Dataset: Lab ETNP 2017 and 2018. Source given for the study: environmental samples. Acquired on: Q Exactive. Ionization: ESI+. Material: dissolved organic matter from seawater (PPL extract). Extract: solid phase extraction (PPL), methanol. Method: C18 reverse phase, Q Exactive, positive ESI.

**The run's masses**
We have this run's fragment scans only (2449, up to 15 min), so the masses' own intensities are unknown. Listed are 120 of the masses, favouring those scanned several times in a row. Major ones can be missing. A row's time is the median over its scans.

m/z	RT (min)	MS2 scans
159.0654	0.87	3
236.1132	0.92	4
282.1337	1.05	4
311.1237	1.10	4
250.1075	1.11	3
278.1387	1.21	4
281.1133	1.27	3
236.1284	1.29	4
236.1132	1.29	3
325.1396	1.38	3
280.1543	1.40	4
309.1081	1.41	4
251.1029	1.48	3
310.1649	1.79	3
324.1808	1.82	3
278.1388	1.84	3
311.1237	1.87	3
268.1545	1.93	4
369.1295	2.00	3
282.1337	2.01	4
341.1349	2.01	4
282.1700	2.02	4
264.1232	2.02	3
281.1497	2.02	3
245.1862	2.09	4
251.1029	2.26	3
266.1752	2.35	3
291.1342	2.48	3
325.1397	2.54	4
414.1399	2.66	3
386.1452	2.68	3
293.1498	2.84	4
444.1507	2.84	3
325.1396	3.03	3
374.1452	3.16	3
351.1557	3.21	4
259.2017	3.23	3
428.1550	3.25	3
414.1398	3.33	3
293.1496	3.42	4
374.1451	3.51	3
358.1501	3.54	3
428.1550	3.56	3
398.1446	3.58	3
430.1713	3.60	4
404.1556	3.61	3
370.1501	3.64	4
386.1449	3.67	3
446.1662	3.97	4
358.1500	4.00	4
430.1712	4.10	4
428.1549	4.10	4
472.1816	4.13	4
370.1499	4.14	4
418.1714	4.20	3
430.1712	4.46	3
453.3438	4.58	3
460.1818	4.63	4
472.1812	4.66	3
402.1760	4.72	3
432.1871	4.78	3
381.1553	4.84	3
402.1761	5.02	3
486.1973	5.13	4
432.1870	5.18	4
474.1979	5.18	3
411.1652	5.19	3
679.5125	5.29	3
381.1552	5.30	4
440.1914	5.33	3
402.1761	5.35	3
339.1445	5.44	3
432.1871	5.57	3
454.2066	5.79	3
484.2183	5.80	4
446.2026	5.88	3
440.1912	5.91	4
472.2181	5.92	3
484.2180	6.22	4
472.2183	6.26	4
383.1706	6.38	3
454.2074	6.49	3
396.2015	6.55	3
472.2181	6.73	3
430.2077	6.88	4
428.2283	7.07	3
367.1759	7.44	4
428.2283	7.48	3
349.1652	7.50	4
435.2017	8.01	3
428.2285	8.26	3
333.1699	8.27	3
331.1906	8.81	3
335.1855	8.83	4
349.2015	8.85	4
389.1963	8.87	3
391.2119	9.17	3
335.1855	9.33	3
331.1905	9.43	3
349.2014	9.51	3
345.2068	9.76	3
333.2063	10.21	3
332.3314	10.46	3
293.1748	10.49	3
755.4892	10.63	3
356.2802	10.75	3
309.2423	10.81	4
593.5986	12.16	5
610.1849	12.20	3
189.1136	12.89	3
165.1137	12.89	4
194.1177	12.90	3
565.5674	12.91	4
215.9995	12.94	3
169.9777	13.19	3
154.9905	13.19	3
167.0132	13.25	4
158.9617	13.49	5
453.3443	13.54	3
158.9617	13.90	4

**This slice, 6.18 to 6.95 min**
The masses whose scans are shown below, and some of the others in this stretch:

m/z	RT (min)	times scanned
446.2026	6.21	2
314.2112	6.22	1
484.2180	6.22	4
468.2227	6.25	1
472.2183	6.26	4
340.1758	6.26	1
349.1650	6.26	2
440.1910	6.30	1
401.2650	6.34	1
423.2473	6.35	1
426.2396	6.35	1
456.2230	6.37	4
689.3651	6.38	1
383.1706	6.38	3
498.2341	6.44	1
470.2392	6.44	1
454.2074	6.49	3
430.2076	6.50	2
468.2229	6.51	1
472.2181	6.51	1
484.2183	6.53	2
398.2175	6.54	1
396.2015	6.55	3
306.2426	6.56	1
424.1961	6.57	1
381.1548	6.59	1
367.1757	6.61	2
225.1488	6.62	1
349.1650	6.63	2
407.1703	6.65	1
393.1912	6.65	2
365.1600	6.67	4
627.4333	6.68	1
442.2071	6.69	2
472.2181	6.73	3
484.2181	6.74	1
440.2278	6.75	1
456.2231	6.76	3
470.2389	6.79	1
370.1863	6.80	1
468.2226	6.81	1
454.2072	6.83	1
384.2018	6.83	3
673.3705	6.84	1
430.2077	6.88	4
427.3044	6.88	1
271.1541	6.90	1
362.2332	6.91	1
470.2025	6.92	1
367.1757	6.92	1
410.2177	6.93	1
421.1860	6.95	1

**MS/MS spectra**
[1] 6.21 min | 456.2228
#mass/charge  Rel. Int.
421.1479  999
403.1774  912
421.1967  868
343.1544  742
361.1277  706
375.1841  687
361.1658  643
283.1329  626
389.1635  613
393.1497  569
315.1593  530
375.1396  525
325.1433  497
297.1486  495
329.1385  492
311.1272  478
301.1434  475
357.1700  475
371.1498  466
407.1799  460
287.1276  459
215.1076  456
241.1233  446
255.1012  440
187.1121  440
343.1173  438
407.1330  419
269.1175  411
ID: Likely formula C22H30O9 ([M+NH4]+, ion C22H34NO9+).

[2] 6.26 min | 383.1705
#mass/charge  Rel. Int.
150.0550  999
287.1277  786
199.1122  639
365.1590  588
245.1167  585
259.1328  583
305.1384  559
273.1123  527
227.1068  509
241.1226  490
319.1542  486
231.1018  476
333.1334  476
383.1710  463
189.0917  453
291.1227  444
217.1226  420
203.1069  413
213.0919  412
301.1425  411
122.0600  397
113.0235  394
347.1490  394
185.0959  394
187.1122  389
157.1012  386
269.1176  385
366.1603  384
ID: Likely formula C19H26O8 ([M+H]+, ion C19H27O8+). Estimated probability 0.87.
Peak assignments: 383.1710: C19H27O8+ precursor | 365.1590: C19H25O7+ | 347.1490: C19H23O6+ | 333.1334: C18H21O6+ | 319.1542: C18H23O5+ | 305.1384: C17H21O5+ | 301.1425: C18H21O4+ | 291.1227: C16H19O5+ | 287.1277: C17H19O4+ | 273.1123: C16H17O4+ | 269.1176: C17H17O3+ | 259.1328: C16H19O3+ | 245.1167: C15H17O3+ | 241.1226: C16H17O2+ | 231.1018: C14H15O3+ | 217.1226: C14H17O2+ | 203.1069: C13H15O2+ | 199.1122: C14H15O+ | 189.0917: C12H13O2+ | 187.1122: C13H15O+ | 185.0959: C13H13O+ | 157.1012: C12H13+ | 113.0235: C5H5O3+

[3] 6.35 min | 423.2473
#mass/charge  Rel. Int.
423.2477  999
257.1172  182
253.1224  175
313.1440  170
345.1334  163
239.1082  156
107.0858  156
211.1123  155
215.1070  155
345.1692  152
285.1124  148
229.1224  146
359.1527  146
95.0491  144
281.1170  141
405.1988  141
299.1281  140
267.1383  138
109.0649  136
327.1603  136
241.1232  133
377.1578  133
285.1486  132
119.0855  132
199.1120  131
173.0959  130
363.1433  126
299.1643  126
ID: Likely formula C20H36N2O6 ([M+Na]+, ion C20H36N2NaO6+). This ion alone may not settle the call. Estimated probability 0.93.
Peak assignments: 423.2477: C20H36N2NaO6+ precursor | 299.1643: C19H23O3+ | 285.1486: C18H21O3+ | 267.1383: C18H19O2+ | 253.1224: C17H17O2+ | 229.1224: C15H17O2+ | 215.1070: C14H15O2+ | 211.1123: C15H15O+ | 199.1120: C14H15O+ | 173.0959: C12H13O+ | 119.0855: C9H11+ | 109.0649: C7H9O+ | 107.0858: C8H11+ | 95.0491: C6H7O+

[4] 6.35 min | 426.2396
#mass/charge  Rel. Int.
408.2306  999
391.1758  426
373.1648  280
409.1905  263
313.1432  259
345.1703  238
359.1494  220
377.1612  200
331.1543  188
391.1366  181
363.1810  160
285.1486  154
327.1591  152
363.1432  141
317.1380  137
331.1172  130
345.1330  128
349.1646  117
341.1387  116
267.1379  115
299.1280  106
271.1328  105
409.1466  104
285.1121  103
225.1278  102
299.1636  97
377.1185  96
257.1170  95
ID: No formula scored well. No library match.

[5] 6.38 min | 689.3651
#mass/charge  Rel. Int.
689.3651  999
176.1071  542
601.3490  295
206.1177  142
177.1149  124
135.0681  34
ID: Candidate ion formulas, none certain: C36H53N2O11+ 0.17. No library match.

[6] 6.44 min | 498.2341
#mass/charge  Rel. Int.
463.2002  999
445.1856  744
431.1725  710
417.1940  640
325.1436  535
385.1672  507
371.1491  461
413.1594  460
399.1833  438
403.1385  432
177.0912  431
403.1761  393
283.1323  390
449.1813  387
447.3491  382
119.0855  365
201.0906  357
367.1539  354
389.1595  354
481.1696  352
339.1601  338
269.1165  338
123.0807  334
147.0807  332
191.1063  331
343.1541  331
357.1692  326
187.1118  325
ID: Likely formula C24H32O10 ([M+NH4]+, ion C24H36NO10+). Estimated probability 0.87.
Peak assignments: 449.1813: C23H29O9+ | 445.1856: C24H29O8+ | 413.1594: C23H25O7+ | 403.1761: C22H27O7+ | 403.1385: C21H23O8+ | 389.1595: C21H25O7+ | 371.1491: C21H23O6+ | 367.1539: C22H23O5+ | 357.1692: C21H25O5+ | 339.1601: C21H23O4+ | 269.1165: C17H17O3+ | 201.0906: C13H13O2+ | 191.1063: C12H15O2+ | 187.1118: C13H15O+ | 177.0912: C11H13O2+ | 147.0807: C10H11O+ | 123.0807: C8H11O+ | 119.0855: C9H11+

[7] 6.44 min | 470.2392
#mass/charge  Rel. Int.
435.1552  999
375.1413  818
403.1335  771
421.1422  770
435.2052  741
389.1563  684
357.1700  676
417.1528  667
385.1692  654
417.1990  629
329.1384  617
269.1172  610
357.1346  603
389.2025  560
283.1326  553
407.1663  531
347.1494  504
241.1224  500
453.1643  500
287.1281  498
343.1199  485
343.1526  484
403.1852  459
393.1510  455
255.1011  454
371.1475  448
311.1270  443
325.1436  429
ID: The ion is C23H36NO9+.

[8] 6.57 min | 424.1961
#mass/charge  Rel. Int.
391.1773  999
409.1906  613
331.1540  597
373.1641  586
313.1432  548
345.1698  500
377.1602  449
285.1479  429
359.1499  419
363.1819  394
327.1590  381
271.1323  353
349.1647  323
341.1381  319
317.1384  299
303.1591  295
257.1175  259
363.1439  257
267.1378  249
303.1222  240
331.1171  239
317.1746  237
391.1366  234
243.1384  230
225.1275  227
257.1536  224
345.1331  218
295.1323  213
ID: Likely metal adduct ion. Estimated probability 0.71.

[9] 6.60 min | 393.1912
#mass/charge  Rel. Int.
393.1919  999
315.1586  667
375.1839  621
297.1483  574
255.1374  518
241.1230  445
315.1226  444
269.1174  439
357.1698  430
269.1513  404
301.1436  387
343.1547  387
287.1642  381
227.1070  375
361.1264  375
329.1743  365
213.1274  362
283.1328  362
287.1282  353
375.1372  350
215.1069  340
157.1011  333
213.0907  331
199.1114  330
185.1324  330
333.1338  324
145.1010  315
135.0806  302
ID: Likely formula C21H28O7 ([M+H]+, ion C21H29O7+). Estimated probability 0.88.
Peak assignments: 393.1919: C21H29O7+ precursor | 357.1698: C21H25O5+ | 343.1547: C20H23O5+ | 333.1338: C18H21O6+ | 329.1743: C20H25O4+ | 315.1586: C19H23O4+ | 315.1226: C18H19O5+ | 301.1436: C18H21O4+ | 297.1483: C19H21O3+ | 287.1642: C18H23O3+ | 287.1282: C17H19O4+ | 283.1328: C18H19O3+ | 255.1374: C17H19O2+ | 241.1230: C16H17O2+ | 227.1070: C15H15O2+ | 215.1069: C14H15O2+ | 213.1274: C15H17O+ | 213.0907: C14H13O2+ | 199.1114: C14H15O+ | 185.1324: C14H17+ | 157.1011: C12H13+ | 145.1010: C11H13+ | 135.0806: C9H11O+

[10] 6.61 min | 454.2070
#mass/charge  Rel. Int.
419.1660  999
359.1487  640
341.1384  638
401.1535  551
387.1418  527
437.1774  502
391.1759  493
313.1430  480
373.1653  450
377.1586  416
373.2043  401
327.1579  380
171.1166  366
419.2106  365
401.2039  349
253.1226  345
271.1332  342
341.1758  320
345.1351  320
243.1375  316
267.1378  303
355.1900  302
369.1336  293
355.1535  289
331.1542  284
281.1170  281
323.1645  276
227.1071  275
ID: The ion is C22H32NO9+. Estimated probability 1.00.
Peak assignments: 401.2039: C19H31NO8+• | 391.1759: C21H27O7+ | 377.1586: C20H25O7+ | 373.1653: C21H25O6+ | 369.1336: C21H21O6+ | 359.1487: C20H23O6+ | 355.1535: C21H23O5+ | 341.1758: C21H25O4+ | 341.1384: C20H21O5+ | 331.1542: C19H23O5+ | 327.1579: C20H23O4+ | 323.1645: C21H23O3+ | 313.1430: C19H21O4+ | 271.1332: C17H19O3+ | 243.1375: C16H19O2+ | 227.1071: C15H15O2+ | 171.1166: C13H15+

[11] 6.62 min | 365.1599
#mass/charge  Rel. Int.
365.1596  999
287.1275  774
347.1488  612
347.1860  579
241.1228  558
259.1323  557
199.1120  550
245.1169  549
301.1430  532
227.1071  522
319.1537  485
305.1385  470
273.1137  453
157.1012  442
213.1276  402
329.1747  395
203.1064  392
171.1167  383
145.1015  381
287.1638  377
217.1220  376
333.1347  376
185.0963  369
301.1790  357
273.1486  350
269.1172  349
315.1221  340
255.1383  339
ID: Likely formula C19H24O7 ([M+H]+, ion C19H25O7+). Estimated probability 0.89.
Peak assignments: 365.1596: C19H25O7+ precursor | 347.1488: C19H23O6+ | 333.1347: C18H21O6+ | 319.1537: C18H23O5+ | 315.1221: C18H19O5+ | 305.1385: C17H21O5+ | 301.1430: C18H21O4+ | 287.1638: C18H23O3+ | 287.1275: C17H19O4+ | 273.1486: C17H21O3+ | 269.1172: C17H17O3+ | 259.1323: C16H19O3+ | 255.1383: C17H19O2+ | 245.1169: C15H17O3+ | 241.1228: C16H17O2+ | 227.1071: C15H15O2+ | 217.1220: C14H17O2+ | 213.1276: C15H17O+ | 203.1064: C13H15O2+ | 199.1120: C14H15O+ | 185.0963: C13H13O+ | 171.1167: C13H15+ | 157.1012: C12H13+ | 145.1015: C11H13+

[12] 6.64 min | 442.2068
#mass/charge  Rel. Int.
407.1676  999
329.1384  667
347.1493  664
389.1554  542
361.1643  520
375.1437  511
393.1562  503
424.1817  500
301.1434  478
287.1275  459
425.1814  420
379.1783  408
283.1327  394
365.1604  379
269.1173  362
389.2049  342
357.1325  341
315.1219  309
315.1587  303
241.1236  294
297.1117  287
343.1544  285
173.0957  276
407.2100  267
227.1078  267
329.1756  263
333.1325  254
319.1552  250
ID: The ion is C21H32NO9+. Estimated probability 1.00.
Peak assignments: 425.1814: C21H29O9+ | 393.1562: C20H25O8+ | 389.2049: C18H31NO8+• | 375.1437: C20H23O7+ | 365.1604: C19H25O7+ | 361.1643: C20H25O6+ | 357.1325: C20H21O6+ | 347.1493: C19H23O6+ | 343.1544: C20H23O5+ | 333.1325: C18H21O6+ | 329.1756: C20H25O4+ | 329.1384: C19H21O5+ | 319.1552: C18H23O5+ | 315.1587: C19H23O4+ | 315.1219: C18H19O5+ | 301.1434: C18H21O4+ | 297.1117: C18H17O4+ | 283.1327: C18H19O3+ | 227.1078: C15H15O2+ | 173.0957: C12H13O+

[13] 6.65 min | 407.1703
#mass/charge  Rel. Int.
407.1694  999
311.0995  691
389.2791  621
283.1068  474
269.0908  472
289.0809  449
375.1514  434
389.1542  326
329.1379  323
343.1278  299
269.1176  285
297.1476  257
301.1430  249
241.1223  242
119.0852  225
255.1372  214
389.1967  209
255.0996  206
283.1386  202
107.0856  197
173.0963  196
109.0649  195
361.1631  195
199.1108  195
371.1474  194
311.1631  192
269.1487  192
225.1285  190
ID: Likely formula C21H26O8 ([M+H]+, ion C21H27O8+).

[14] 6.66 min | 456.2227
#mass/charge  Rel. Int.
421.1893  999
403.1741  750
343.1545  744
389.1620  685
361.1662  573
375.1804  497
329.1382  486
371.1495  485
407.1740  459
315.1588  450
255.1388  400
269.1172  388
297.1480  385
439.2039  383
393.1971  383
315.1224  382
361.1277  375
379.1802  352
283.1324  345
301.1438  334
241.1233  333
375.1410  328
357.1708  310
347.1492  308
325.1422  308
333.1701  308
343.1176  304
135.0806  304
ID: Likely formula C22H30O9 ([M+NH4]+, ion C22H34NO9+). This scan alone may not settle the call. Estimated probability 0.93.
Peak assignments: 403.1741: C22H27O7+ | 375.1804: C21H27O6+ | 371.1495: C21H23O6+ | 361.1662: C20H25O6+ | 361.1277: C19H21O7+ | 357.1708: C21H25O5+ | 347.1492: C19H23O6+ | 343.1545: C20H23O5+ | 343.1176: C19H19O6+ | 333.1701: C19H25O5+ | 329.1382: C19H21O5+ | 315.1588: C19H23O4+ | 297.1480: C19H21O3+ | 241.1233: C16H17O2+ | 135.0806: C9H11O+

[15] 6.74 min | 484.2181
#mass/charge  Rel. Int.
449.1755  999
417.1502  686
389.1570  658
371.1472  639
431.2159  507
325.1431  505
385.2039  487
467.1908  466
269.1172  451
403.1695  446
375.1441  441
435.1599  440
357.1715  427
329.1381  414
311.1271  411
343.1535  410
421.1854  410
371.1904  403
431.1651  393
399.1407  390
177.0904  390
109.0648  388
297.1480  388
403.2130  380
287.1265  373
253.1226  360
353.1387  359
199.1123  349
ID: The ion is C23H34NO10+. This scan alone may not settle the call. Estimated probability 0.98.
Peak assignments: 467.1908: C23H31O10+ | 431.2159: C20H33NO9+• | 421.1854: C22H29O8+ | 375.1441: C20H23O7+ | 357.1715: C21H25O5+ | 353.1387: C21H21O5+ | 343.1535: C20H23O5+ | 325.1431: C20H21O4+ | 253.1226: C17H17O2+ | 199.1123: C14H15O+ | 177.0904: C11H13O2+ | 109.0648: C7H9O+

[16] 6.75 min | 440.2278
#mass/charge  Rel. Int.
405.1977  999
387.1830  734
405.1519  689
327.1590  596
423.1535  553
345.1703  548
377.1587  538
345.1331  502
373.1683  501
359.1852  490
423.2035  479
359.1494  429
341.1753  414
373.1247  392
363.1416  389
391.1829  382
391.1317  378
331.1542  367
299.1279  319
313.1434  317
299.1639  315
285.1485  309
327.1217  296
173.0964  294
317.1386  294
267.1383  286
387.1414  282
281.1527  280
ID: Likely formula C22H30O8 ([M+NH4]+, ion C22H34NO8+).

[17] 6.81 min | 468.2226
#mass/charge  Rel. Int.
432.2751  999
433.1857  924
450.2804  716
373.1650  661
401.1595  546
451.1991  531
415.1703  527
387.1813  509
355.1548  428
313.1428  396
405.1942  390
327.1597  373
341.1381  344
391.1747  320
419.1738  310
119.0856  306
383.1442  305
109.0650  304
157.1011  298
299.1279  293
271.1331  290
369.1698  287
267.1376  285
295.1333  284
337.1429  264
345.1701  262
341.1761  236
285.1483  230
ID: Likely formula C23H30O9 ([M+NH4]+, ion C23H34NO9+). Estimated probability 0.92.
Peak assignments: 433.1857: C23H29O8+ | 401.1595: C22H25O7+ | 391.1747: C21H27O7+ | 387.1813: C22H27O6+ | 373.1650: C21H25O6+ | 369.1698: C22H25O5+ | 355.1548: C21H23O5+ | 345.1701: C20H25O5+ | 341.1761: C21H25O4+ | 341.1381: C20H21O5+ | 337.1429: C21H21O4+ | 327.1597: C20H23O4+ | 285.1483: C18H21O3+ | 271.1331: C17H19O3+ | 157.1011: C12H13+ | 119.0856: C9H11+ | 109.0650: C7H9O+

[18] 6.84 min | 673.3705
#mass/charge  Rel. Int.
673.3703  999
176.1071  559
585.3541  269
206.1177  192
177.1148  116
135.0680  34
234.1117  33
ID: Candidate ion formulas, none certain: C36H53N2O10+ 0.19. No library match.

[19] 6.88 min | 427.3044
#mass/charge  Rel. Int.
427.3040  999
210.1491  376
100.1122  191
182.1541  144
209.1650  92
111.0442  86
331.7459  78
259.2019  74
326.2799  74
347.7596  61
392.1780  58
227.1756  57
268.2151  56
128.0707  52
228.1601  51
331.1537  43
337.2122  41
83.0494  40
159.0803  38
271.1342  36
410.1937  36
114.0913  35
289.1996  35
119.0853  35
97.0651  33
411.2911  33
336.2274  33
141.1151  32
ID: Small ions: 128.0707 C6H10NO2+, 119.0853 C9H11+, 114.0913 C6H12NO+, 111.0442 C6H7O2+, 100.1122 C6H14N+, 97.0651 C6H9O+, 83.0494 C5H7O+. No formula scored well. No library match.

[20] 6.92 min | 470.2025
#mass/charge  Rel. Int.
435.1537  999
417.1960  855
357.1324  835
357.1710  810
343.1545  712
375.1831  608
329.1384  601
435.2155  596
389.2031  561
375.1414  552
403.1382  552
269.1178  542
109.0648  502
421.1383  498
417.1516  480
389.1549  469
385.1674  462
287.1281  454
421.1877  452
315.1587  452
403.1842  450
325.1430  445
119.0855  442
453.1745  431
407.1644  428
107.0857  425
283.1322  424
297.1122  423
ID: The ion is C22H32NO10+. This scan alone may not settle the call. Estimated probability 0.98.
Peak assignments: 453.1745: C22H29O10+ | 403.1842: C18H29NO9+• | 403.1382: C21H23O8+ | 357.1710: C21H25O5+ | 357.1324: C20H21O6+ | 343.1545: C20H23O5+ | 329.1384: C19H21O5+ | 325.1430: C20H21O4+ | 315.1587: C19H23O4+ | 287.1281: C17H19O4+ | 119.0855: C9H11+ | 109.0648: C7H9O+ | 107.0857: C8H11+

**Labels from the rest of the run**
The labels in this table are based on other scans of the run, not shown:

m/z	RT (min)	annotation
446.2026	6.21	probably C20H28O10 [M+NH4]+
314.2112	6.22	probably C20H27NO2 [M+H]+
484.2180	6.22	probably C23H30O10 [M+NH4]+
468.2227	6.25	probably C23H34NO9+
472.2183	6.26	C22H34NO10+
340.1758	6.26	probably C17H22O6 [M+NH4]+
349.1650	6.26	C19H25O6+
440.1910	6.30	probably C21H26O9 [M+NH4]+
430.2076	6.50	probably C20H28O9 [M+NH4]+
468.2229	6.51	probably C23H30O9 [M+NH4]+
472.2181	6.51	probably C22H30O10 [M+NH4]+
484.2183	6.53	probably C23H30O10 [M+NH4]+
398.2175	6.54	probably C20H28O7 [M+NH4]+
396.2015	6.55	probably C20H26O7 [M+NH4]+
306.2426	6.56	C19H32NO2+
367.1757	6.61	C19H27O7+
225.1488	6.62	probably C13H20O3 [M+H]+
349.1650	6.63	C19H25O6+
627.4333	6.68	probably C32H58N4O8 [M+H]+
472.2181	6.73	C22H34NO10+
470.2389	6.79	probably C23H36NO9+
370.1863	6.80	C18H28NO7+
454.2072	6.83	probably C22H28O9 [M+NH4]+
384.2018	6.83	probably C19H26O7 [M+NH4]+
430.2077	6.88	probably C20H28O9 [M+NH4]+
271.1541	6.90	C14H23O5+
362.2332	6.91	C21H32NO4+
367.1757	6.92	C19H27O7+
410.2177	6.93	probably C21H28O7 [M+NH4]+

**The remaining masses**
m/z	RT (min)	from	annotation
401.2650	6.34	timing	probably [M+H]+ of the molecule that gives 423.2473 (C20H36N2O6)
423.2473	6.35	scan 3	probably C20H36N2O6 [M+Na]+
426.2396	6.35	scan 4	unassigned
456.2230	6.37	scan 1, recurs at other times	probably C22H30O9 [M+NH4]+ (perhaps background, or a peak's tail)
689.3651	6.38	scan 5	unassigned
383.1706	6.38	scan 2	probably C19H26O8 [M+H]+
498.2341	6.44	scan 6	probably C24H32O10 [M+NH4]+
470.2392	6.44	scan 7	probably C23H36NO9+
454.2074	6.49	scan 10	C22H32NO9+
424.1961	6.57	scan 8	probably a metal adduct ion
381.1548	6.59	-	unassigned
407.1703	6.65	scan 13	probably C21H26O8 [M+H]+
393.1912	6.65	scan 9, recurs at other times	probably C21H28O7 [M+H]+ (perhaps background, or a peak's tail)
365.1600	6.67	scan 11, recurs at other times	probably C19H24O7 [M+H]+ (perhaps background, or a peak's tail)
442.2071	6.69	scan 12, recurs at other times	C21H32NO9+ (perhaps background, or a peak's tail)
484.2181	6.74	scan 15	probably C23H34NO10+
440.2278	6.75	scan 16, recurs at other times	probably C22H30O8 [M+NH4]+ (perhaps background, or a peak's tail)
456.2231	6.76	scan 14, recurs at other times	probably C22H30O9 [M+NH4]+ (perhaps background, or a peak's tail)
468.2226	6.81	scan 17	probably C23H30O9 [M+NH4]+
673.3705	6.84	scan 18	unassigned
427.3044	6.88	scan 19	unassigned
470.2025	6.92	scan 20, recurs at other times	probably C22H32NO10+ (perhaps background, or a peak's tail)
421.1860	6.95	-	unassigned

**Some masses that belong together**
- At 6.35 min, 2 masses probably come from one molecule, C20H36N2O6: 423.2473 [M+Na]+ and 401.2650 [M+H]+.